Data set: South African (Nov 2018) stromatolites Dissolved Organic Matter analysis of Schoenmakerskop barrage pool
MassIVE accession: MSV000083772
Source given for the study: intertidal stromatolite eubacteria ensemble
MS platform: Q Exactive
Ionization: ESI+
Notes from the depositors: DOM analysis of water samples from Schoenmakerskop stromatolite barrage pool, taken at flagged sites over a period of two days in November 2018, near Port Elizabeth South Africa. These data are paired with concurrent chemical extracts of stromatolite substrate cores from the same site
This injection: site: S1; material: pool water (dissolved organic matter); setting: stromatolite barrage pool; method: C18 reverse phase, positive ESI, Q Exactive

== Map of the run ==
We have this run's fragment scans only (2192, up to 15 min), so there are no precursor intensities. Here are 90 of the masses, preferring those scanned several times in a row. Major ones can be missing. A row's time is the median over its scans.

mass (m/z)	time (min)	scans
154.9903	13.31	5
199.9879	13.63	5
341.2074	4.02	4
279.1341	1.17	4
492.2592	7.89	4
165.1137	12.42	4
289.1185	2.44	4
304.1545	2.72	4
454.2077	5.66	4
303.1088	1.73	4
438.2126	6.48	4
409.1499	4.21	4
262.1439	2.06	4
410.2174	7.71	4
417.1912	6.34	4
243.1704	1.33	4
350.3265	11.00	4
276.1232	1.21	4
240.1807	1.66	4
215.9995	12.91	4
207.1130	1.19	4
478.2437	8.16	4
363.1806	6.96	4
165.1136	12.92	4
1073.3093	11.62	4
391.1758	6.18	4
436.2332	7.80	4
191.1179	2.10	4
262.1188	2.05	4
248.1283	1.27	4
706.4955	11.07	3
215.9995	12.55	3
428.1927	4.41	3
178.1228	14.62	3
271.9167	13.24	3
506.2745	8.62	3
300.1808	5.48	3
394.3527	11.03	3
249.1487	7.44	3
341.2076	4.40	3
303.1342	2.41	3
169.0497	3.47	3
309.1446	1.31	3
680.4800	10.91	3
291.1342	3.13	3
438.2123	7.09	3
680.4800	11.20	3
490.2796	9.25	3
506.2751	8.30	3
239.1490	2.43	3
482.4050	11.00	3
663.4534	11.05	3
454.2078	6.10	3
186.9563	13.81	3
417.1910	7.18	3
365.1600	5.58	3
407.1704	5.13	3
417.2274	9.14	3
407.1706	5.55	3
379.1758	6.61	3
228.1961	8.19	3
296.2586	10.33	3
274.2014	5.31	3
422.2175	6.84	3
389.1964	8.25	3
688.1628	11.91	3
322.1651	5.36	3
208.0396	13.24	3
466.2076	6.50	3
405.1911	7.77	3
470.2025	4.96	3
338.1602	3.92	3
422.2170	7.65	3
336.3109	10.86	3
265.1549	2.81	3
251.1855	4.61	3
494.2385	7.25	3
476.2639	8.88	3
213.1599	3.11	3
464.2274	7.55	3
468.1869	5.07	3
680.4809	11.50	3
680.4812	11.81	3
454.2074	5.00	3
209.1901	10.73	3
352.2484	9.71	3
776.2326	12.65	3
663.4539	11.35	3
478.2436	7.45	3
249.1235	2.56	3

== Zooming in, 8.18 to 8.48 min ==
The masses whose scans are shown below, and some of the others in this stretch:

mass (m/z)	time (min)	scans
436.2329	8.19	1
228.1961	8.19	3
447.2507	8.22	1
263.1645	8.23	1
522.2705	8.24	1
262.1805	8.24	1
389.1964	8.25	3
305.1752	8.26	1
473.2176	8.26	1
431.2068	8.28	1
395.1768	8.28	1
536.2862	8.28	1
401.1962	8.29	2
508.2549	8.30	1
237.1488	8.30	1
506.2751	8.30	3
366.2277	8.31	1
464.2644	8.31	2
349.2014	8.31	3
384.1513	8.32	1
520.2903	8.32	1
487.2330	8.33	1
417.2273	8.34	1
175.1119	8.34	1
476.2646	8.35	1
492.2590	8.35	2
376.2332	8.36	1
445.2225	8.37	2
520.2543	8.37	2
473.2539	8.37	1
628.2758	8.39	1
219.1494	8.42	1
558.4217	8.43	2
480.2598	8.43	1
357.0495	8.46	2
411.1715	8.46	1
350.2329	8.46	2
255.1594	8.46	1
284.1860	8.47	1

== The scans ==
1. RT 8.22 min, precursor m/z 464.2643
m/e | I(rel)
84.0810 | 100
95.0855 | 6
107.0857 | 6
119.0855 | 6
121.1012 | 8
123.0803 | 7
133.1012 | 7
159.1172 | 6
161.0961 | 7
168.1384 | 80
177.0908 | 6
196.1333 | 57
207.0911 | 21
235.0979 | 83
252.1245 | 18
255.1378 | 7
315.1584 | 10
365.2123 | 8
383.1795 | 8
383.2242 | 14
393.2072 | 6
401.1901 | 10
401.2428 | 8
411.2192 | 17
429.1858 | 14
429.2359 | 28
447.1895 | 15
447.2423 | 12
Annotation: The ion is C25H38NO7+. This scan alone may not settle the call. Confidence 0.93.
Fragment ions:
m/z 393.2072 C25H29O4+
m/z 365.2123 C24H29O3+
m/z 315.1584 C19H23O4+
m/z 255.1378 C17H19O2+
m/z 196.1333 C11H18NO2+
m/z 177.0908 C11H13O2+
m/z 168.1384 C10H18NO+
m/z 161.0961 C11H13O+
m/z 159.1172 C12H15+
m/z 133.1012 C10H13+
m/z 123.0803 C8H11O+
m/z 121.1012 C9H13+
m/z 119.0855 C9H11+
m/z 107.0857 C8H11+
m/z 95.0855 C7H11+

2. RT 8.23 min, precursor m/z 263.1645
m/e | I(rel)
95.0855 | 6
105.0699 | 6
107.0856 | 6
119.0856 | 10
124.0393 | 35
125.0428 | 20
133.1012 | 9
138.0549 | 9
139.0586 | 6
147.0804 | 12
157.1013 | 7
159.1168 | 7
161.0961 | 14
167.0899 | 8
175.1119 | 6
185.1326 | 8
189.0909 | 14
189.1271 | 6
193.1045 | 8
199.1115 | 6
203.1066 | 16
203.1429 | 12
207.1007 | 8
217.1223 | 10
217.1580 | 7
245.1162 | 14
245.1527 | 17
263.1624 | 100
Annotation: Neutral losses: H2O to 245.1527, C2H6O to 217.1223, C4H8 to 207.1007, C2H4O2 to 203.1429. Fragments with one fitting formula: 159.1168 C12H15+, 157.1013 C12H13+, 133.1012 C10H13+, 119.0856 C9H11+, 107.0856 C8H11+, 105.0699 C8H9+, 95.0855 C7H11+. No formula scored well. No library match.

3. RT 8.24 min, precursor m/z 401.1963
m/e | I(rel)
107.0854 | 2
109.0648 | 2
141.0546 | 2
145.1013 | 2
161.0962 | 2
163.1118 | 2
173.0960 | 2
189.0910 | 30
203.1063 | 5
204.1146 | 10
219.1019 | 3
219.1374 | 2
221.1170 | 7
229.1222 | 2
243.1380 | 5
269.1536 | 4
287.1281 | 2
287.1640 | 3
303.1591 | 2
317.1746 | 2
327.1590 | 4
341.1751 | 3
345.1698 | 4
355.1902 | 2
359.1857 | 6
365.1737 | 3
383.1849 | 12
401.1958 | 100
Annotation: The ion is C23H29O6+. Confidence 1.00.
Fragment ions:
m/z 401.1958 C23H29O6+ (precursor)
m/z 383.1849 C23H27O5+
m/z 365.1737 C23H25O4+
m/z 359.1857 C21H27O5+
m/z 355.1902 C22H27O4+
m/z 345.1698 C20H25O5+
m/z 341.1751 C21H25O4+
m/z 327.1590 C20H23O4+
m/z 317.1746 C19H25O4+
m/z 303.1591 C18H23O4+
m/z 287.1640 C18H23O3+
m/z 287.1281 C17H19O4+
m/z 269.1536 C18H21O2+
m/z 243.1380 C16H19O2+
m/z 229.1222 C15H17O2+
m/z 221.1170 C13H17O3+
m/z 219.1374 C14H19O2+
m/z 219.1019 C13H15O3+
m/z 204.1146 C13H16O2+•
m/z 203.1063 C13H15O2+
m/z 189.0910 C12H13O2+
m/z 173.0960 C12H13O+
m/z 163.1118 C11H15O+
m/z 161.0962 C11H13O+
m/z 145.1013 C11H13+
m/z 141.0546 C7H9O3+
m/z 109.0648 C7H9O+
m/z 107.0854 C8H11+

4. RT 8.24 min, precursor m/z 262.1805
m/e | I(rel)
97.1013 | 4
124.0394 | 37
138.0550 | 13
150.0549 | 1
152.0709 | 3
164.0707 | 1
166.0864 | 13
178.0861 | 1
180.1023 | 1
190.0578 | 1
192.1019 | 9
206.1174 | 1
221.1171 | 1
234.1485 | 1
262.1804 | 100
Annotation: The ion is C16H24NO2+. Confidence 1.00.
Fragment ions:
m/z 262.1804 C16H24NO2+ (precursor)
m/z 192.1019 C11H14NO2+
m/z 166.0864 C9H12NO2+
m/z 152.0709 C8H10NO2+
m/z 138.0550 C7H8NO2+
m/z 124.0394 C6H6NO2+
m/z 97.1013 C7H13+

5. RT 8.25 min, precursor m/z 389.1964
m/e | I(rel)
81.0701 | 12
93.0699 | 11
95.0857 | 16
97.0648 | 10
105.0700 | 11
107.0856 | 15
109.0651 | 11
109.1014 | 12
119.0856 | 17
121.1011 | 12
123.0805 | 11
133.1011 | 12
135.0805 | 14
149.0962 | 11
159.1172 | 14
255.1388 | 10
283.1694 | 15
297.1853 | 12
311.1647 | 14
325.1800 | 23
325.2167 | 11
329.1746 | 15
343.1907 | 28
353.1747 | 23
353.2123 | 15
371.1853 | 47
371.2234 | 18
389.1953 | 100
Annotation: The ion is C22H29O6+. Confidence 1.00.
Fragment ions:
m/z 389.1953 C22H29O6+ (precursor)
m/z 371.1853 C22H27O5+
m/z 353.1747 C22H25O4+
m/z 343.1907 C21H27O4+
m/z 329.1746 C20H25O4+
m/z 325.1800 C21H25O3+
m/z 311.1647 C20H23O3+
m/z 297.1853 C20H25O2+
m/z 283.1694 C19H23O2+
m/z 255.1388 C17H19O2+
m/z 159.1172 C12H15+
m/z 149.0962 C10H13O+
m/z 135.0805 C9H11O+
m/z 133.1011 C10H13+
m/z 123.0805 C8H11O+
m/z 121.1011 C9H13+
m/z 119.0856 C9H11+
m/z 109.1014 C8H13+
m/z 109.0651 C7H9O+
m/z 107.0856 C8H11+
m/z 105.0700 C8H9+
m/z 97.0648 C6H9O+
m/z 95.0857 C7H11+
m/z 93.0699 C7H9+
m/z 81.0701 C6H9+

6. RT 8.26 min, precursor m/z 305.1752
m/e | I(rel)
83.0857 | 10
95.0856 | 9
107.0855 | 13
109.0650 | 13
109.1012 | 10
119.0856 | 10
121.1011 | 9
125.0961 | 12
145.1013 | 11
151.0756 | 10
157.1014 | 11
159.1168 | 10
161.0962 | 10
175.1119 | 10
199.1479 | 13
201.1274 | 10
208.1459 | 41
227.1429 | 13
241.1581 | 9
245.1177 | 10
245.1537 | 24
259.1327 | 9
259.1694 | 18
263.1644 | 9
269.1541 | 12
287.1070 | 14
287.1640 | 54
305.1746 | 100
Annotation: The ion is C18H25O4+. Confidence 0.99.
Fragment ions:
m/z 305.1746 C18H25O4+ (precursor)
m/z 287.1640 C18H23O3+
m/z 269.1541 C18H21O2+
m/z 263.1644 C16H23O3+
m/z 259.1694 C17H23O2+
m/z 259.1327 C16H19O3+
m/z 245.1537 C16H21O2+
m/z 245.1177 C15H17O3+
m/z 241.1581 C17H21O+
m/z 227.1429 C16H19O+
m/z 208.1459 C13H20O2+•
m/z 201.1274 C14H17O+
m/z 199.1479 C15H19+
m/z 175.1119 C12H15O+
m/z 161.0962 C11H13O+
m/z 159.1168 C12H15+
m/z 157.1014 C12H13+
m/z 151.0756 C9H11O2+
m/z 145.1013 C11H13+
m/z 125.0961 C8H13O+
m/z 121.1011 C9H13+
m/z 119.0856 C9H11+
m/z 109.1012 C8H13+
m/z 109.0650 C7H9O+
m/z 107.0855 C8H11+
m/z 95.0856 C7H11+
m/z 83.0857 C6H11+

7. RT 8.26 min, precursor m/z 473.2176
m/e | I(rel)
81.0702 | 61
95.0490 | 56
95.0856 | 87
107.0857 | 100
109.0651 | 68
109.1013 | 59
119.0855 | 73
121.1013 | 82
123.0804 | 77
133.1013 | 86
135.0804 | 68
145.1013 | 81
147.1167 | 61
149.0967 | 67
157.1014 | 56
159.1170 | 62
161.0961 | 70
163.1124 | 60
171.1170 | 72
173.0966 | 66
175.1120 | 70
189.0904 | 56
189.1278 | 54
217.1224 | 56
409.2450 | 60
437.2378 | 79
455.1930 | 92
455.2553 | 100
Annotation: The ion is C26H33O8+. This scan alone may not settle the call. Confidence 0.96.
Fragment ions:
m/z 217.1224 C14H17O2+
m/z 189.1278 C13H17O+
m/z 189.0904 C12H13O2+
m/z 175.1120 C12H15O+
m/z 173.0966 C12H13O+
m/z 171.1170 C13H15+
m/z 163.1124 C11H15O+
m/z 161.0961 C11H13O+
m/z 159.1170 C12H15+
m/z 157.1014 C12H13+
m/z 149.0967 C10H13O+
m/z 147.1167 C11H15+
m/z 145.1013 C11H13+
m/z 135.0804 C9H11O+
m/z 133.1013 C10H13+
m/z 123.0804 C8H11O+
m/z 121.1013 C9H13+
m/z 119.0855 C9H11+
m/z 109.1013 C8H13+
m/z 109.0651 C7H9O+
m/z 107.0857 C8H11+
m/z 95.0856 C7H11+
m/z 95.0490 C6H7O+
m/z 81.0702 C6H9+

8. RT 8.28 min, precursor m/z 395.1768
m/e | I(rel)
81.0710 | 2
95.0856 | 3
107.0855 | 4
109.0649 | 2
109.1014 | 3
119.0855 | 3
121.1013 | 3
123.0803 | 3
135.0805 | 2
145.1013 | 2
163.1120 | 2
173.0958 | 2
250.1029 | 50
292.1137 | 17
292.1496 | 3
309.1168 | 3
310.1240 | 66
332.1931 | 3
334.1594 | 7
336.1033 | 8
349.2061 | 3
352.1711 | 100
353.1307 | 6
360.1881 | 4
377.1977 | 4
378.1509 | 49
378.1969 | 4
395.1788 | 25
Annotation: Likely formula C23H23FN2O3 ([M+H]+, ion C23H24FN2O3+). Confidence 0.99.
Fragment ions:
m/z 395.1788 C23H24FN2O3+ (precursor)
m/z 378.1509 C23H21FNO3+
m/z 353.1307 C20H18FN2O3+
m/z 352.1711 C22H23FNO2+
m/z 336.1033 C20H15FNO3+
m/z 334.1594 C22H21FNO+
m/z 310.1240 C19H17FNO2+
m/z 292.1137 C19H15FNO+
m/z 250.1029 C17H13FN+

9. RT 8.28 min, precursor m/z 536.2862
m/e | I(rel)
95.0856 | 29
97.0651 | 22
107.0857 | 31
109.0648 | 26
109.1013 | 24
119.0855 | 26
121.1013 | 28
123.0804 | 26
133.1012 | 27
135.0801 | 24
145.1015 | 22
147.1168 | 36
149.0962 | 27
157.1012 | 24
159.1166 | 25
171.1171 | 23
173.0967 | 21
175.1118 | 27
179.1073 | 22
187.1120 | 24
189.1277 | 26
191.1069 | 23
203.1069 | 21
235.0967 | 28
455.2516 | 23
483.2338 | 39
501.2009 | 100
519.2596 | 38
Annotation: Best ion formula, uncertain: C28H42NO9+. This scan alone may not settle the call. Confidence 0.75.
Fragment ions:
m/z 519.2596 C28H39O9+
m/z 455.2516 C23H37NO8+•
m/z 235.0967 C13H15O4+
m/z 203.1069 C13H15O2+
m/z 191.1069 C12H15O2+
m/z 189.1277 C13H17O+
m/z 187.1120 C13H15O+
m/z 179.1073 C11H15O2+
m/z 175.1118 C12H15O+
m/z 173.0967 C12H13O+
m/z 171.1171 C13H15+
m/z 159.1166 C12H15+
m/z 157.1012 C12H13+
m/z 149.0962 C10H13O+
m/z 147.1168 C11H15+
m/z 145.1015 C11H13+
m/z 135.0801 C9H11O+
m/z 133.1012 C10H13+
m/z 123.0804 C8H11O+
m/z 121.1013 C9H13+
m/z 119.0855 C9H11+
m/z 109.1013 C8H13+
m/z 109.0648 C7H9O+
m/z 107.0857 C8H11+
m/z 97.0651 C6H9O+
m/z 95.0856 C7H11+

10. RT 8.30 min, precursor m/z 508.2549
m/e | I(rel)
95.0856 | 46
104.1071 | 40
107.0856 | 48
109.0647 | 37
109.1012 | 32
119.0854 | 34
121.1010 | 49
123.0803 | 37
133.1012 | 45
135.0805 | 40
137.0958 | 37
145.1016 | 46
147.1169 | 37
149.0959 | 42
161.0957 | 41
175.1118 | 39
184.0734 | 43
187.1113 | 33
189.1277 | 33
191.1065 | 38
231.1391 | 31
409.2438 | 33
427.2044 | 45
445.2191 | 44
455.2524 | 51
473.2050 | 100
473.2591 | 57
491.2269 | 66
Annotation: Neutral losses: NH3 to 491.2269. Fragments with one fitting formula: 149.0959 C10H13O+, 147.1169 C11H15+, 145.1016 C11H13+, 137.0958 C9H13O+, 135.0805 C9H11O+, 133.1012 C10H13+, 123.0803 C8H11O+, 121.1010 C9H13+, 119.0854 C9H11+, 109.1012 C8H13+, 109.0647 C7H9O+, 107.0856 C8H11+, 104.1071 C5H14NO+, 95.0856 C7H11+. Possible markers: 104.1071 (choline). Formula candidates: C27H42NO4S2+ 0.20. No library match.

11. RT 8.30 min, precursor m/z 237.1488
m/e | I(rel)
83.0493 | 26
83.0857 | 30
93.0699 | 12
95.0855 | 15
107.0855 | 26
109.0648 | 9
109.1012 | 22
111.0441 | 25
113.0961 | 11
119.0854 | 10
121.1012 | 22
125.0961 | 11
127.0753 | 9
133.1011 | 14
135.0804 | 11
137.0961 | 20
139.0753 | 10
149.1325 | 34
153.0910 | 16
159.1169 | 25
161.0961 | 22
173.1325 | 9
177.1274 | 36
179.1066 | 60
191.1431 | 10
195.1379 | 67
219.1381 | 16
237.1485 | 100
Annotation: Likely formula C14H20O3 ([M+H]+, ion C14H21O3+). Confidence 0.78.
Fragment ions:
m/z 237.1485 C14H21O3+ (precursor)
m/z 219.1381 C14H19O2+
m/z 195.1379 C12H19O2+
m/z 191.1431 C13H19O+
m/z 179.1066 C11H15O2+
m/z 177.1274 C12H17O+
m/z 173.1325 C13H17+
m/z 161.0961 C11H13O+
m/z 159.1169 C12H15+
m/z 153.0910 C9H13O2+
m/z 149.1325 C11H17+
m/z 139.0753 C8H11O2+
m/z 137.0961 C9H13O+
m/z 135.0804 C9H11O+
m/z 133.1011 C10H13+
m/z 127.0753 C7H11O2+
m/z 125.0961 C8H13O+
m/z 121.1012 C9H13+
m/z 119.0854 C9H11+
m/z 113.0961 C7H13O+
m/z 111.0441 C6H7O2+
m/z 109.1012 C8H13+
m/z 109.0648 C7H9O+
m/z 107.0855 C8H11+
m/z 95.0855 C7H11+
m/z 93.0699 C7H9+
m/z 83.0857 C6H11+
m/z 83.0493 C5H7O+

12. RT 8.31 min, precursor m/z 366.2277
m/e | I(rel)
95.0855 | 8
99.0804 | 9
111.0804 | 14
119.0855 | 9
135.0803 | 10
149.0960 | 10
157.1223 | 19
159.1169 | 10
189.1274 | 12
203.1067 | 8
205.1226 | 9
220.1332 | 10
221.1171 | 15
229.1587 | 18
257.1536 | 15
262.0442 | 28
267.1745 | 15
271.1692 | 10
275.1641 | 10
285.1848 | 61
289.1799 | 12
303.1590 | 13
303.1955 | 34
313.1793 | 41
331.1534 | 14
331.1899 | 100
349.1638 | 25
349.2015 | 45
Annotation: Likely formula C20H28O5 ([M+NH4]+, ion C20H32NO5+). Confidence 0.95.
Fragment ions:
m/z 349.2015 C20H29O5+
m/z 331.1899 C20H27O4+
m/z 313.1793 C20H25O3+
m/z 303.1955 C19H27O3+
m/z 303.1590 C18H23O4+
m/z 289.1799 C18H25O3+
m/z 285.1848 C19H25O2+
m/z 275.1641 C17H23O3+
m/z 271.1692 C18H23O2+
m/z 267.1745 C19H23O+
m/z 257.1536 C17H21O2+
m/z 229.1587 C16H21O+
m/z 221.1171 C13H17O3+
m/z 220.1332 C13H18NO2+
m/z 205.1226 C13H17O2+
m/z 203.1067 C13H15O2+
m/z 189.1274 C13H17O+
m/z 159.1169 C12H15+
m/z 157.1223 C9H17O2+
m/z 149.0960 C10H13O+
m/z 135.0803 C9H11O+
m/z 119.0855 C9H11+
m/z 111.0804 C7H11O+
m/z 99.0804 C6H11O+
m/z 95.0855 C7H11+

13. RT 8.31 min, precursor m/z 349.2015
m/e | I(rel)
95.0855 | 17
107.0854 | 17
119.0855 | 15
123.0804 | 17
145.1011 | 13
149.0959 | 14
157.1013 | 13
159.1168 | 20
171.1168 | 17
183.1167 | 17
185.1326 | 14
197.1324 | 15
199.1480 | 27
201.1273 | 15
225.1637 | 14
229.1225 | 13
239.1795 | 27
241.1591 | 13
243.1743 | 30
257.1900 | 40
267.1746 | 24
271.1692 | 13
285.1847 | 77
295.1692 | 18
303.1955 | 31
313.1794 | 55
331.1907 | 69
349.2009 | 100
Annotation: The ion is C20H29O5+. Confidence 1.00.
Fragment ions:
m/z 349.2009 C20H29O5+ (precursor)
m/z 331.1907 C20H27O4+
m/z 313.1794 C20H25O3+
m/z 303.1955 C19H27O3+
m/z 295.1692 C20H23O2+
m/z 285.1847 C19H25O2+
m/z 271.1692 C18H23O2+
m/z 267.1746 C19H23O+
m/z 257.1900 C18H25O+
m/z 243.1743 C17H23O+
m/z 241.1591 C17H21O+
m/z 239.1795 C18H23+
m/z 229.1225 C15H17O2+
m/z 225.1637 C17H21+
m/z 201.1273 C14H17O+
m/z 199.1480 C15H19+
m/z 197.1324 C15H17+
m/z 185.1326 C14H17+
m/z 183.1167 C14H15+
m/z 171.1168 C13H15+
m/z 159.1168 C12H15+
m/z 157.1013 C12H13+
m/z 149.0959 C10H13O+
m/z 145.1011 C11H13+
m/z 123.0804 C8H11O+
m/z 119.0855 C9H11+
m/z 107.0854 C8H11+
m/z 95.0855 C7H11+

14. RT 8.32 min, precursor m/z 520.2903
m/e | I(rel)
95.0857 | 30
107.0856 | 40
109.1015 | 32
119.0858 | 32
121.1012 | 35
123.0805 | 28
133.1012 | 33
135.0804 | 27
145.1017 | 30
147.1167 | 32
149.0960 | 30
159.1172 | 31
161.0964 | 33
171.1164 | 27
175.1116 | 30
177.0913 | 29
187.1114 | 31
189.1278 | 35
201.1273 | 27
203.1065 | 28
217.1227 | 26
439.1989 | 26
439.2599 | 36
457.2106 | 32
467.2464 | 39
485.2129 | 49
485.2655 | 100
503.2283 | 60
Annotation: Likely formula C28H38O8 ([M+NH4]+, ion C28H42NO8+). Confidence 0.76.
Fragment ions:
m/z 217.1227 C14H17O2+
m/z 203.1065 C13H15O2+
m/z 201.1273 C14H17O+
m/z 189.1278 C13H17O+
m/z 187.1114 C13H15O+
m/z 177.0913 C11H13O2+
m/z 175.1116 C12H15O+
m/z 171.1164 C13H15+
m/z 161.0964 C11H13O+
m/z 159.1172 C12H15+
m/z 149.0960 C10H13O+
m/z 147.1167 C11H15+
m/z 145.1017 C11H13+
m/z 135.0804 C9H11O+
m/z 133.1012 C10H13+
m/z 123.0805 C8H11O+
m/z 121.1012 C9H13+
m/z 119.0858 C9H11+
m/z 109.1015 C8H13+
m/z 107.0856 C8H11+
m/z 95.0857 C7H11+

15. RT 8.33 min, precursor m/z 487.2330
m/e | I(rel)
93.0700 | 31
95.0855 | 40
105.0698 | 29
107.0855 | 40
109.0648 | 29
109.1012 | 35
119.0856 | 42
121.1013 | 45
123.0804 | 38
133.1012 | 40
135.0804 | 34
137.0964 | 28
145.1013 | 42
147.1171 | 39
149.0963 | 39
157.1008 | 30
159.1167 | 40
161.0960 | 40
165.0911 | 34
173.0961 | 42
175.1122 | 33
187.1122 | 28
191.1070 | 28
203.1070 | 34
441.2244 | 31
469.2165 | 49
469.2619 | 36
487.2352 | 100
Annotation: The ion is C27H35O8+. This scan alone may not settle the call. Confidence 0.96.
Fragment ions:
m/z 487.2352 C27H35O8+ (precursor)
m/z 203.1070 C13H15O2+
m/z 191.1070 C12H15O2+
m/z 187.1122 C13H15O+
m/z 175.1122 C12H15O+
m/z 173.0961 C12H13O+
m/z 165.0911 C10H13O2+
m/z 161.0960 C11H13O+
m/z 159.1167 C12H15+
m/z 157.1008 C12H13+
m/z 149.0963 C10H13O+
m/z 147.1171 C11H15+
m/z 145.1013 C11H13+
m/z 137.0964 C9H13O+
m/z 135.0804 C9H11O+
m/z 133.1012 C10H13+
m/z 123.0804 C8H11O+
m/z 121.1013 C9H13+
m/z 119.0856 C9H11+
m/z 109.1012 C8H13+
m/z 109.0648 C7H9O+
m/z 107.0855 C8H11+
m/z 105.0698 C8H9+
m/z 95.0855 C7H11+
m/z 93.0700 C7H9+

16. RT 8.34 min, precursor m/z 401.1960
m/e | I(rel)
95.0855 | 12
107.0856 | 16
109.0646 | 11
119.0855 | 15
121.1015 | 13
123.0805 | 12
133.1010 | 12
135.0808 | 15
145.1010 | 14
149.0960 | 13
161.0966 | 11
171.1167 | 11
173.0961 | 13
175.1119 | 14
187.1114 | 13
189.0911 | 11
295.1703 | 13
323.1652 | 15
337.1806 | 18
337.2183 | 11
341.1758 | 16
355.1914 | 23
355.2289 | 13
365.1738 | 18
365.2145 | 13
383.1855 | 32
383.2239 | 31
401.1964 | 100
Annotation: Tentatively CC12CCC(=O)C=C1CC(C(=O)O)C1C3CCC4(CCC(=O)O4)C3(C)CC3OC312 or a related isomer (C23H28O6, [M+H]+). Confidence 0.50.
Fragment ions:
m/z 401.1964 C23H29O6+ (precursor)
m/z 383.1855 C23H27O5+
m/z 365.1738 C23H25O4+
m/z 355.1914 C22H27O4+
m/z 341.1758 C21H25O4+
m/z 337.1806 C22H25O3+
m/z 323.1652 C21H23O3+
m/z 295.1703 C20H23O2+
m/z 189.0911 C12H13O2+
m/z 187.1114 C13H15O+
m/z 175.1119 C12H15O+
m/z 173.0961 C12H13O+
m/z 171.1167 C13H15+
m/z 161.0966 C11H13O+
m/z 149.0960 C10H13O+
m/z 145.1010 C11H13+
m/z 135.0808 C9H11O+
m/z 133.1010 C10H13+
m/z 123.0805 C8H11O+
m/z 121.1015 C9H13+
m/z 119.0855 C9H11+
m/z 109.0646 C7H9O+
m/z 107.0856 C8H11+
m/z 95.0855 C7H11+
Possible structures for C23H28O6 [M+H]+ (probability):
0.16 CC12CCC(=O)C=C1CC(C(=O)O)C1C3CCC4(CCC(=O)O4)C3(C)CC3OC312
0.06 CC12CC3OC34C(C3CC5(CC(=O)CCC54C)OC3=O)C1CCC21CCC(=O)O1
0.05 CC12CCC(=O)C=C1CC(C(=O)O)C1C2C(=O)CC2(C)C1CCC21CCC(=O)O1
0.04 CC12CCC(=O)C=C1C(O)C1C(=O)OC23CCC2(C)C(CCC24CCC(=O)O4)C13
0.69 something else

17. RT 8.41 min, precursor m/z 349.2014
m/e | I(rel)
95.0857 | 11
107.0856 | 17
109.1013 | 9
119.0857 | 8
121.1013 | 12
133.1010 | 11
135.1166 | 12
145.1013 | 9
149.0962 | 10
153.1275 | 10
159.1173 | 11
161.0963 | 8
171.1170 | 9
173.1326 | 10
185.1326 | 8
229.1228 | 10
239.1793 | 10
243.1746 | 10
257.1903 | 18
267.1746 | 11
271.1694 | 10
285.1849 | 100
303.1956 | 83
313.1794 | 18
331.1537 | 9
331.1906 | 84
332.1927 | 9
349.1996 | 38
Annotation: Likely formula C20H28O5 ([M+H]+, ion C20H29O5+). Confidence 0.94.
Fragment ions:
m/z 349.1996 C20H29O5+ (precursor)
m/z 331.1906 C20H27O4+
m/z 313.1794 C20H25O3+
m/z 303.1956 C19H27O3+
m/z 285.1849 C19H25O2+
m/z 271.1694 C18H23O2+
m/z 267.1746 C19H23O+
m/z 257.1903 C18H25O+
m/z 243.1746 C17H23O+
m/z 239.1793 C18H23+
m/z 229.1228 C15H17O2+
m/z 185.1326 C14H17+
m/z 173.1326 C13H17+
m/z 171.1170 C13H15+
m/z 161.0963 C11H13O+
m/z 159.1173 C12H15+
m/z 153.1275 C10H17O+
m/z 149.0962 C10H13O+
m/z 145.1013 C11H13+
m/z 135.1166 C10H15+
m/z 133.1010 C10H13+
m/z 121.1013 C9H13+
m/z 119.0857 C9H11+
m/z 109.1013 C8H13+
m/z 107.0856 C8H11+
m/z 95.0857 C7H11+

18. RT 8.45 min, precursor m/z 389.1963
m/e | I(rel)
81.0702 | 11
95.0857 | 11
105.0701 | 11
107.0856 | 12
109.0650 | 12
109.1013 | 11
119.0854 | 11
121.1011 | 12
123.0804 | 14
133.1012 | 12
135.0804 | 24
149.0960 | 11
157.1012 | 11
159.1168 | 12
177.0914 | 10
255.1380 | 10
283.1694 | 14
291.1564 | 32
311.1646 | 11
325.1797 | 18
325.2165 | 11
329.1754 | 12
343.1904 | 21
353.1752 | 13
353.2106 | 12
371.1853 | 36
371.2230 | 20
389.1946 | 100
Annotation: Likely formula C22H28O6 ([M+H]+, ion C22H29O6+). Confidence 0.85.
Fragment ions:
m/z 389.1946 C22H29O6+ (precursor)
m/z 371.1853 C22H27O5+
m/z 353.1752 C22H25O4+
m/z 343.1904 C21H27O4+
m/z 329.1754 C20H25O4+
m/z 325.1797 C21H25O3+
m/z 311.1646 C20H23O3+
m/z 283.1694 C19H23O2+
m/z 255.1380 C17H19O2+
m/z 177.0914 C11H13O2+
m/z 159.1168 C12H15+
m/z 157.1012 C12H13+
m/z 149.0960 C10H13O+
m/z 135.0804 C9H11O+
m/z 133.1012 C10H13+
m/z 123.0804 C8H11O+
m/z 121.1011 C9H13+
m/z 119.0854 C9H11+
m/z 109.1013 C8H13+
m/z 109.0650 C7H9O+
m/z 107.0856 C8H11+
m/z 105.0701 C8H9+
m/z 95.0857 C7H11+
m/z 81.0702 C6H9+
Possible structures for C22H28O6 [M+H]+ (probability):
0.44 Quassin, COC1=CC(C)C2CC3OC(=O)CC4C(C)=C(OC)C(=O)C(C2(C)C1=O)C34C
0.05 COC1=CC(C)C2CC3OC(=O)C=C4C(C)C5OCOC5C(C43C)C2(C)C1=O
0.51 something else

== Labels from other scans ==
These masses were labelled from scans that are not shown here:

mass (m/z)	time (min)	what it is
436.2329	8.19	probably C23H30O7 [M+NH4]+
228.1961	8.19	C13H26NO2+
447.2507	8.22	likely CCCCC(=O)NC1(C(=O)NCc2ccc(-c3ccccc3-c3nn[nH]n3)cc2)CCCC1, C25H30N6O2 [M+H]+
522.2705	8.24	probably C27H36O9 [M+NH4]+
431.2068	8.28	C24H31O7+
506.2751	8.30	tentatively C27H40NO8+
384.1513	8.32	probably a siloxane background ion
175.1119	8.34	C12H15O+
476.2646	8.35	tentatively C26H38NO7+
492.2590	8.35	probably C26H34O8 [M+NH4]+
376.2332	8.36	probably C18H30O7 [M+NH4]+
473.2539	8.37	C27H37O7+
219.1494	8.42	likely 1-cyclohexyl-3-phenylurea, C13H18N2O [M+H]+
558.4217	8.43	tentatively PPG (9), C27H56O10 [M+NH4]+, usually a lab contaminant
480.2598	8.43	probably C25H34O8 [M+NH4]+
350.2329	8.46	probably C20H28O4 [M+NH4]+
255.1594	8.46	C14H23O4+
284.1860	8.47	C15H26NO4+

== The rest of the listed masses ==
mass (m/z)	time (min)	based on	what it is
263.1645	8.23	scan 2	unknown
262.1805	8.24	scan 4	C16H24NO2+
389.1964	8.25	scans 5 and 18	probably C22H28O6 [M+H]+
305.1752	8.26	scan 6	C18H25O4+
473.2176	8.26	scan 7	probably C26H33O8+
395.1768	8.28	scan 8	probably C23H23FN2O3 [M+H]+
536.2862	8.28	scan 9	tentatively C28H42NO9+
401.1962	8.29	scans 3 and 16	tentatively CC12CCC(=O)C=C1CC(C(=O)O)C1C3CCC4(CCC(=O)O4)C3(C)CC3OC312 or an isomer, C23H28O6 [M+H]+
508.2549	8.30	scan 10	unknown
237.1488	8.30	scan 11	probably C14H20O3 [M+H]+
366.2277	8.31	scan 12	probably C20H28O5 [M+NH4]+
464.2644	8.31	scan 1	probably C25H38NO7+
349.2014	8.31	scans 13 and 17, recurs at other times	probably C20H28O5 [M+H]+ (perhaps background, or a peak's tail)
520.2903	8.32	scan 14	probably C28H38O8 [M+NH4]+
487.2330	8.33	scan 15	probably C27H35O8+
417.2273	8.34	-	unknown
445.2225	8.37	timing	probably [M+H-H2O]+ of the molecule that gives 480.2598 (C25H34O8)
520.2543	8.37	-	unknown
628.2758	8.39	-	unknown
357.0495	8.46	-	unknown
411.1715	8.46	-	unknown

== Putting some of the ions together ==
- At 8.43 min, 2 masses probably come from one molecule, C25H34O8: 480.2598 [M+NH4]+ and 445.2225 [M+H-H2O]+.